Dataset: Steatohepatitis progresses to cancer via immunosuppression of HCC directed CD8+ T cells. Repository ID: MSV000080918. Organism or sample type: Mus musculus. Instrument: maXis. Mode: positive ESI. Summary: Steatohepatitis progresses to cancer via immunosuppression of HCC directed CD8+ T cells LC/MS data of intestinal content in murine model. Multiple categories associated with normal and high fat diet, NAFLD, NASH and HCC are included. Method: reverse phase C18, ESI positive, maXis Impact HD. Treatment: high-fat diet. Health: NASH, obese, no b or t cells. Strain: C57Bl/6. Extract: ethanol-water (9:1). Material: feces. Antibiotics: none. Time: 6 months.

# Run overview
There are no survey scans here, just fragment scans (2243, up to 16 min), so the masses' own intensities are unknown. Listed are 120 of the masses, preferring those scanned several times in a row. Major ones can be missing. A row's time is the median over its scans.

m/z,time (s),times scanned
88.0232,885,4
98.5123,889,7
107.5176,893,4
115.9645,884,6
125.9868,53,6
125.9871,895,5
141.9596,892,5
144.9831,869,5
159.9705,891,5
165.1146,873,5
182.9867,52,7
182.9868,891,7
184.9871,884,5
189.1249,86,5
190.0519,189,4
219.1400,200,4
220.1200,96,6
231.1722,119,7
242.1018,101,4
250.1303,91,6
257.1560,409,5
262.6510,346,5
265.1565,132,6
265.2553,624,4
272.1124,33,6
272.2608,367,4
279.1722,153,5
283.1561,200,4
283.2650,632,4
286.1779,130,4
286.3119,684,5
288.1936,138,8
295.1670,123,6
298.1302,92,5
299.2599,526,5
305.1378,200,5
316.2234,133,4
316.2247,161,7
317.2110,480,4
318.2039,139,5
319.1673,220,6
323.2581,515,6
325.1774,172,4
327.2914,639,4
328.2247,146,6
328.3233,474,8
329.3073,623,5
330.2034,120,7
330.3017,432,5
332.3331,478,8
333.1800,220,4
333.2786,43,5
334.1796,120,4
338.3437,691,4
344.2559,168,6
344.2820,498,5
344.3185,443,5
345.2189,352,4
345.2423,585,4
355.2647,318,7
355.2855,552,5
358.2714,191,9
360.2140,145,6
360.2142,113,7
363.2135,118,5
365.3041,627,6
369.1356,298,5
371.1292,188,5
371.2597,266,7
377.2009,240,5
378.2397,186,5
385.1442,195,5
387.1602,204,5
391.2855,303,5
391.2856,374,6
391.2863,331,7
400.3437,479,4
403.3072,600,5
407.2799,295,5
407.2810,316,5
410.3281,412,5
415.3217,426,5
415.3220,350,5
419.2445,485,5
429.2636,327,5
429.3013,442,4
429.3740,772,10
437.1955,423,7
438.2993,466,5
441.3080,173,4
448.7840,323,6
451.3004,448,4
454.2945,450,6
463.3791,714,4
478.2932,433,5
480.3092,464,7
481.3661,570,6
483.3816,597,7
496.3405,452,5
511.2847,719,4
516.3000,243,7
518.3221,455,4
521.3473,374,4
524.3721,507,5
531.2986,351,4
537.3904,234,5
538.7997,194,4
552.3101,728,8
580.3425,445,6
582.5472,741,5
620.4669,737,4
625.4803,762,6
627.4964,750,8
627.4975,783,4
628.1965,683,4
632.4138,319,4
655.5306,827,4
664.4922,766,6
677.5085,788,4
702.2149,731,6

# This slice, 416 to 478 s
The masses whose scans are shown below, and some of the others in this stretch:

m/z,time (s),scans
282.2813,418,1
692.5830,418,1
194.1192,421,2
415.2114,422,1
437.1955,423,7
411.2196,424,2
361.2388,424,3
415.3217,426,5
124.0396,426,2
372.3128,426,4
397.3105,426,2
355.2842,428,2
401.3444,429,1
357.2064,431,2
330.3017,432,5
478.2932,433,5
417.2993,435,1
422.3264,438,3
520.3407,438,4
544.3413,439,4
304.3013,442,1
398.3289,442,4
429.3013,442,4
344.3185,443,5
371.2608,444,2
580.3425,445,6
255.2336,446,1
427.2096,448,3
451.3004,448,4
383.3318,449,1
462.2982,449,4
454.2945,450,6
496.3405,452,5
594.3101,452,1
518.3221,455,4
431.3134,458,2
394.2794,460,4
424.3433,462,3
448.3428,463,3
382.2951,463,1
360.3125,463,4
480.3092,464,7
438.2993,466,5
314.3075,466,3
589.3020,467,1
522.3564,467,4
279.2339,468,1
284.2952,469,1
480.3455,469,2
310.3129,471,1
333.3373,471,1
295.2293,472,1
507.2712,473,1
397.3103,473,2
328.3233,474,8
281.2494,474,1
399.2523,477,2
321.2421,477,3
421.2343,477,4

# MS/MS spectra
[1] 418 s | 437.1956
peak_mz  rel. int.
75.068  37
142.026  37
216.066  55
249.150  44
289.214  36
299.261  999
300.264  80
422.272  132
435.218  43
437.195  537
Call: Ion formula probably C24H30NaO6+. This ion alone may not settle the call. Much of the strong signal is not assigned to this ion.

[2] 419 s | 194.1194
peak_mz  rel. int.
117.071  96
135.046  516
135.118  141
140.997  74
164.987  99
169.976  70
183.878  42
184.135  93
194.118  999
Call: Composition C11H16NO2+; not identified further. This scan alone may not settle the call. Confidence 0.94.
Annotated peaks: 194.118: precursor; 135.118: C10H15+ (CHNO2 lost); 135.046: C8H7O2+ (C3H9N lost); 117.071: C9H9+ (C2H7NO2 lost)

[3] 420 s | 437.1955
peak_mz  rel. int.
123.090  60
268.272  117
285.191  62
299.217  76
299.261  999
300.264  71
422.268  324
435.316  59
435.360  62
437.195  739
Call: Ion formula probably C24H30NaO6+. This ion alone may not settle the call. Much of the strong signal is not assigned to this ion.

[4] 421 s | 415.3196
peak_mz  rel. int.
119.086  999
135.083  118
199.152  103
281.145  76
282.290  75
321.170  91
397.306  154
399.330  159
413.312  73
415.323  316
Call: Ion formula probably C27H43O3+. Confidence 0.83.
Annotated peaks: 415.323: precursor; 397.306: C27H41O2+ (H2O lost); 119.086: C9H11+

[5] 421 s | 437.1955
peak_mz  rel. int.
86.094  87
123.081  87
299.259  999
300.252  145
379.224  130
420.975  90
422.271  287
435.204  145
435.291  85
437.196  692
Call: Ion formula probably C24H30NaO6+. This ion alone may not settle the call. Much of the strong signal is not assigned to this ion.

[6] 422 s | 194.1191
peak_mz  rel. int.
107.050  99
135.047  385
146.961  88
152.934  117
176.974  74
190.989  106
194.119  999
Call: Composition C11H16NO2+; not identified further. This scan alone may not settle the call.

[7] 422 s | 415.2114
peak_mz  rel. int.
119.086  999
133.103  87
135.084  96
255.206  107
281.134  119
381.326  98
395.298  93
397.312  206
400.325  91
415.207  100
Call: Ion formula probably C24H31O6+. Confidence 0.55.
Ranked candidates: CCc1ccc(C2OC3COC(c4ccc(CC)cc4)OC3C(C(O)CO)O2)cc1 as [M+H]+: 0.14; Dimethyldibenzylidene sorbitol, Cc1ccc(C2OC3COC(c4ccc(C)c(C)c4)OC3C(C(O)CO)O2)cc1C as [M+H]+: 0.08; Schizandrin, COc1cc2c(c(OC)c1OC)-c1c(cc(OC)c(OC)c1OC)CC(C)(O)C(C)C2 as [M+H-H2O]+: 0.03; other: 0.75
Annotated peaks: 415.207: precursor; 281.134: C22H17+; 133.103: C10H13+; 119.086: C9H11+

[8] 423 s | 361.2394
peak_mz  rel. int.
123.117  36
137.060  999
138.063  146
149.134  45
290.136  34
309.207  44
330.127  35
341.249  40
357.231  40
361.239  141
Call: Ion formula probably C22H33O4+. Confidence 0.59.
Annotated peaks: 361.239: precursor; 309.207: C18H29O4+ (C4H4 lost); 149.134: C11H17+; 137.060: C8H9O2+

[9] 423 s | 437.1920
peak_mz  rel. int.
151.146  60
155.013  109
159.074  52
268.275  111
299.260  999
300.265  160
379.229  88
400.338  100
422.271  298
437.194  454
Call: Composition C24H30NaO6+; not identified further. This ion alone may not settle the call. Much of the strong signal is not assigned to this ion.

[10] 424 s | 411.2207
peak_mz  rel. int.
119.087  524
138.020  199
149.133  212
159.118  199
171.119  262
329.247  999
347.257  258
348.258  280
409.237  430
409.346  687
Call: Low-mass fragments fit 149.133 C11H17+.

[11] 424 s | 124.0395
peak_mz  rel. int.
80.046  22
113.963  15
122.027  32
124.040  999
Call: Composition C6H6NO2+; not identified further. This scan alone may not settle the call.

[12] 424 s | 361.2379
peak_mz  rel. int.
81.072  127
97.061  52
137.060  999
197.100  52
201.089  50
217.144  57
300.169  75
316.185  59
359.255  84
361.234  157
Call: Ion formula probably C22H33O4+. Confidence 0.83.
Annotated peaks: 361.234: precursor; 217.144: C11H21O4+; 137.060: C8H9O2+

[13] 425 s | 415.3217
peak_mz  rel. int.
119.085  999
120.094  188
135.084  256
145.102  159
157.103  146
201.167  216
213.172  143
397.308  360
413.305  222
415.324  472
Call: Ion formula probably C27H43O3+. Confidence 0.81.
Annotated peaks: 415.324: precursor; 397.308: C27H41O2+ (H2O lost); 145.102: C11H13+; 119.085: C9H11+

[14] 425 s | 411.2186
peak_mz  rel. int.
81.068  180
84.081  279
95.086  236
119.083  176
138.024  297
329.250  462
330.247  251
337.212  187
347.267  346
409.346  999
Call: Low-mass fragments fit 95.086 C7H11+, 84.081 C5H10N+. Commonly read as 84.081 (lysine or pipecolate immonium), though other structures fit.

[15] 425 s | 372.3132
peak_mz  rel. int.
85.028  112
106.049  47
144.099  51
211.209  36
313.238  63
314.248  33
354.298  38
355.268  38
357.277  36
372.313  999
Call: Composition C21H42NO4+; not identified further. This scan alone may not settle the call.

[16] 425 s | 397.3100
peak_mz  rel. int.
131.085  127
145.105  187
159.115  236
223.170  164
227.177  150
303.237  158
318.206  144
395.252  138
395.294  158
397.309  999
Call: Ion formula probably C27H41O2+. This scan alone may not settle the call.

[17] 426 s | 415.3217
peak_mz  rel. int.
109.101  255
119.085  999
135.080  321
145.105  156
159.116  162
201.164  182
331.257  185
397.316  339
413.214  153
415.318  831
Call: Ion formula probably C27H43O3+. Confidence 0.75.
Annotated peaks: 415.318: precursor; 201.164: C15H21+; 159.116: C12H15+; 135.080: C9H11O+; 119.085: C9H11+; 109.101: C8H13+

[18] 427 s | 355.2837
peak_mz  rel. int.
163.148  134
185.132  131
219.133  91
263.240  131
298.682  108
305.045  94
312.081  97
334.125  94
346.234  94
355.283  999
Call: Ion formula probably C21H39O4+.

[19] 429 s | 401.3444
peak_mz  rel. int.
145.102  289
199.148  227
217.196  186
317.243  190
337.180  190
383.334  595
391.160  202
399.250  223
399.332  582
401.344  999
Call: Mass differences fit H2O to 383.334. Tentative formulas, best first: C24H49O2S+, score 0.12.

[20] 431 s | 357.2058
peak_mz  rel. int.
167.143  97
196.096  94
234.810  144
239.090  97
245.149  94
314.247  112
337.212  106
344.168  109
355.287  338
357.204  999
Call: Ion formula probably C20H30NaO4+. This ion alone may not settle the call.

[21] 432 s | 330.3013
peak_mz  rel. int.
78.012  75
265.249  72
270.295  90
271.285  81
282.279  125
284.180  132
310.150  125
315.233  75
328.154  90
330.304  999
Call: No confident match or formula.

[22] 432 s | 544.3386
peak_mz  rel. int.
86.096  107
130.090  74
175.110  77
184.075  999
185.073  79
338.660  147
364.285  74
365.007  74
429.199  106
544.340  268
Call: Ion formula probably C28H51NO7P+. Confidence 0.59. Likely class: Glycerophospholipids.
Annotated peaks: 544.340: precursor; 364.285: C22H38NO3+; 175.110: C12H15O+; 86.096: C5H12N+

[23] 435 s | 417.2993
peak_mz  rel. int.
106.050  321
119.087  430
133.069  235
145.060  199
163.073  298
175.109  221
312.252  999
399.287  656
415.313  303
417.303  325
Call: Likely formula C21H40N2O6 ([M+H]+, ion C21H41N2O6+). This scan alone may not settle the call. Confidence 0.88.
Ranked candidates for C21H40N2O6 [M+H]+: CCCCCCCCCCCCCC(O)CC(=O)NCC(=O)NC(CO)C(=O)O (in silico): 0.16; CC(C)CCCCCCCCCCC(O)CC(=O)NCC(=O)NC(CO)C(=O)O (in silico): 0.03; other: 0.81
Annotated peaks: 399.287: C21H39N2O5+ (H2O lost); 312.252: C18H34NO3+; 175.109: C7H15N2O3+; 163.073: C5H11N2O4+; 145.060: C5H9N2O3+; 119.087: C9H11+; 106.050: C3H8NO3+

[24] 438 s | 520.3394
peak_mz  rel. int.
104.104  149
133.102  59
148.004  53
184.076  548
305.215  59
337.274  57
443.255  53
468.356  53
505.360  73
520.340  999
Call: A weak lead: LPC 18:2, C26H50NO7P, [M+H]+. Confidence 0.65.
Annotated peaks: 520.340: precursor; 443.255: C23H40O6P+; 337.274: C21H37O3+; 184.076: C12H10NO+; 133.102: C10H13+

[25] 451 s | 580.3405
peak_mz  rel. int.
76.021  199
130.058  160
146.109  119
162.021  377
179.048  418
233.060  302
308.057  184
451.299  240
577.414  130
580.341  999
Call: Ion formula probably C30H50N3O6S+. This scan alone may not settle the call. Confidence 0.72.
Ranked candidates for C30H49N3O6S [M+H]+: CC(C)=CCCC(C)=CCCC(C)=CCCC(C)=CCSCC(NC(=O)CCC(N)C(=O)O)C(=O)NCC(=O)O: 0.27; CC(C)=CCCC(C)=CCCC(C)=CCCC(C)=CCNC(CCC(=O)NC(CS)C(=O)NCC(=O)O)C(=O)O: 0.05; other: 0.68
Annotated peaks: 580.341: precursor; 451.299: C25H43N2O3S+; 162.021: C5H8NO3S+; 76.021: C2H6NS+

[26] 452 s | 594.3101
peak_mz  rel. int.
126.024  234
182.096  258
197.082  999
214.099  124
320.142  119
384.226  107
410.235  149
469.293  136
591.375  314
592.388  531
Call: Unassigned.

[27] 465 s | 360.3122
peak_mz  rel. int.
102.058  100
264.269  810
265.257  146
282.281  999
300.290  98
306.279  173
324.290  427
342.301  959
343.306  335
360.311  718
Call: A weak lead: Cer 20:0;O3, C20H41NO4, [M+H]+. Confidence 0.63.
Annotated peaks: 360.311: precursor; 342.301: C20H40NO3+ (H2O lost); 324.290: C20H38NO2+ (2 H2O lost); 306.279: C20H36NO+ (3 H2O lost); 300.290: C18H38NO2+ (C2H4O2 lost); 282.281: C18H36NO+ (C2H6O3 lost); 264.269: C18H34N+

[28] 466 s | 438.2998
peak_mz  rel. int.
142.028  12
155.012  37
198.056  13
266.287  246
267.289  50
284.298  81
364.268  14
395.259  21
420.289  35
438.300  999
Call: Composition C21H45NO6P+; not identified further.

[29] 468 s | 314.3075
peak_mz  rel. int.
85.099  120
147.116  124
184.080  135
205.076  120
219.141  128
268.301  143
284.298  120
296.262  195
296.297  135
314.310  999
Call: Mass differences fit H2O to 296.297, CH2O to 284.298, CH2O2 to 268.301.

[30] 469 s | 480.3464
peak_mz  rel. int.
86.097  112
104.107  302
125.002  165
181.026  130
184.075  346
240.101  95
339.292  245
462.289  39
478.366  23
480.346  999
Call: Likely formula C24H50NO6P ([M+H]+, ion C24H51NO6P+). Confidence 0.93.
Annotated peaks: 480.346: precursor; 339.292: C21H39O3+; 181.026: C5H10O5P+; 104.107: C5H14NO+; 86.097: C5H12N+

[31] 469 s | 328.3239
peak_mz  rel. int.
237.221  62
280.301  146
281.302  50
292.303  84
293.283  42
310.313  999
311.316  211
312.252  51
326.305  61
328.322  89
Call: Ion formula probably C20H42NO2+. Confidence 0.59.
Annotated peaks: 328.322: precursor; 310.313: C20H40NO+ (H2O lost); 293.283: C20H37O+ (H2O + NH3 lost); 280.301: C19H38N+ (CH4O2 lost)

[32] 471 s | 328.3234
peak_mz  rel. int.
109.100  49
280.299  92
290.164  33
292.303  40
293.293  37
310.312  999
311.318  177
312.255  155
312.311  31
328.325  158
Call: Ion formula probably C20H42NO2+. Confidence 0.82.
Ranked candidates for C20H41NO2 [M+H]+: N,N-Dimethylsphingosine, CCCCCCCCCCCCCC=CC(O)C(CO)N(C)C: 0.10; other: 0.90
Annotated peaks: 310.312: C20H40NO+ (H2O lost); 280.299: C19H38N+ (CH4O2 lost); 109.100: C8H13+

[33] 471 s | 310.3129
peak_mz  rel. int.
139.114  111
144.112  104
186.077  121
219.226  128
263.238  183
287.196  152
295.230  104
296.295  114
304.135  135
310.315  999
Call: Not annotated.

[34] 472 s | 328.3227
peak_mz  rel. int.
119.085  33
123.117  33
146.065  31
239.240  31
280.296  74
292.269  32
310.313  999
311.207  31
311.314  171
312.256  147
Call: Likely formula C20H41NO2 ([M+H]+, ion C20H42NO2+). Confidence 0.80.
Annotated peaks: 310.313: C20H40NO+ (H2O lost)

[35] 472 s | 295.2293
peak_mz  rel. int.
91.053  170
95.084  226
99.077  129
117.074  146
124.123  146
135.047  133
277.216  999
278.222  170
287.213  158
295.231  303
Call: Ion formula probably C18H31O3+. Confidence 0.68.
Annotated peaks: 277.216: C18H29O2+ (H2O lost); 91.053: C7H7+

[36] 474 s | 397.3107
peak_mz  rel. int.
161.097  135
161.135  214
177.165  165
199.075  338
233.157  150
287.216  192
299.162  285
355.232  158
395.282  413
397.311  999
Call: Ion formula probably C27H41O2+. This scan alone may not settle the call. Much of the strong signal is not assigned to this ion.

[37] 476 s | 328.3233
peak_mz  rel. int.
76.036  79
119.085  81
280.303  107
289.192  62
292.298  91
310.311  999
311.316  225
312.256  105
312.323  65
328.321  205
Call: Ion formula probably C20H42NO2+. Confidence 0.59.
Annotated peaks: 328.321: precursor; 310.311: C20H40NO+ (H2O lost); 292.298: C20H38N+ (2 H2O lost); 119.085: C9H11+

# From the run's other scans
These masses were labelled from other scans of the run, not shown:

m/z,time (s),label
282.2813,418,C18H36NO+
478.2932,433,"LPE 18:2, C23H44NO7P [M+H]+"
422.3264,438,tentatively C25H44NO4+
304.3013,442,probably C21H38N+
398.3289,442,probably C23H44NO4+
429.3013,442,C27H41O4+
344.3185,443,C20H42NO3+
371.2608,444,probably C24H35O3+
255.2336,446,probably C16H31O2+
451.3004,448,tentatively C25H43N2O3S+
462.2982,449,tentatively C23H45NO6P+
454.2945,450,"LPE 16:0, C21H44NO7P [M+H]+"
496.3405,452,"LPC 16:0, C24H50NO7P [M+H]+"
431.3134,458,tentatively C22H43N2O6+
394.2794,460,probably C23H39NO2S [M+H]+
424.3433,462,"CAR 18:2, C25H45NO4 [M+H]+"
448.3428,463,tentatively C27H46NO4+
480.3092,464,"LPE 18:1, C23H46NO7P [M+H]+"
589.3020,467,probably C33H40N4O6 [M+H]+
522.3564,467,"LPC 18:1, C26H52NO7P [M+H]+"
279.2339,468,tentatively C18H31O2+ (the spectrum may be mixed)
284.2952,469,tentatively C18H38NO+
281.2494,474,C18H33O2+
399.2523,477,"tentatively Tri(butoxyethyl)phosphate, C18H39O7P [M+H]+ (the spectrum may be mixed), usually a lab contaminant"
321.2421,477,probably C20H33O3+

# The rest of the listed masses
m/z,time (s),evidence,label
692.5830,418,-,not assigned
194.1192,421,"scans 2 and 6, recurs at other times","probably C11H16NO2+ (perhaps background, or a peak's tail)"
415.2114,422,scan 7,tentatively C24H31O6+
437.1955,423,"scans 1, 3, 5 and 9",tentatively C24H30NaO6+ (the spectrum may be mixed)
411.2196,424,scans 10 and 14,not assigned
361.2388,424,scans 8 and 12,tentatively C22H33O4+
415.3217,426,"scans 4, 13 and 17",tentatively C27H43O3+
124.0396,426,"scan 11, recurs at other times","probably C6H6NO2+ (perhaps background, or a peak's tail)"
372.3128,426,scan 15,probably C21H42NO4+
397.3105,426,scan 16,tentatively C27H41O2+
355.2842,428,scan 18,tentatively C21H39O4+
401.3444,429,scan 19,not assigned
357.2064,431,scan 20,tentatively C20H30NaO4+
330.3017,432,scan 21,not assigned
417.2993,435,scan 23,probably C21H40N2O6 [M+H]+
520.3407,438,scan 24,"tentatively LPC 18:2, C26H50NO7P [M+H]+"
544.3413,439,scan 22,tentatively C28H51NO7P+
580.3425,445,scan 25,tentatively C30H50N3O6S+
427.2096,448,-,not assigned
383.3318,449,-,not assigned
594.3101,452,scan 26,not assigned
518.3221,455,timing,probably [M+Na]+ of the molecule that gives 496.3405 (LPC 16:0)
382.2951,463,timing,probably [M+Na]+ of the molecule that gives 360.3125 (tentatively Cer 20:0;O3)
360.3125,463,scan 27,"tentatively Cer 20:0;O3, C20H41NO4 [M+H]+"
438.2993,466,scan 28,probably C21H45NO6P+
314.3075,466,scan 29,not assigned
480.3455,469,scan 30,probably C24H50NO6P [M+H]+
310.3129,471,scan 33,not assigned
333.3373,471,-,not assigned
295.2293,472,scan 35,tentatively C18H31O3+
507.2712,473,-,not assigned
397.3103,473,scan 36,tentatively C27H41O2+ (the spectrum may be mixed)
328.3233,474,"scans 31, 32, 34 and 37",probably C20H41NO2 [M+H]+
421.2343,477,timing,"probably [M+Na]+ of the molecule that gives 399.2523 (tentatively Tri(butoxyethyl)phosphate), usually a lab contaminant"

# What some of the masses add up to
- At 452 s, 2 masses probably come from one molecule, LPC 16:0 (C24H50NO7P): 496.3405 [M+H]+ and 518.3221 [M+Na]+.
- At 463 s, 2 masses probably come from one molecule, tentatively Cer 20:0;O3 (C20H41NO4): 360.3125 [M+H]+ and 382.2951 [M+Na]+.
- At 477 s, 2 masses probably come from one molecule, tentatively Tri(butoxyethyl)phosphate (C18H39O7P), usually a lab contaminant: 399.2523 [M+H]+ and 421.2343 [M+Na]+.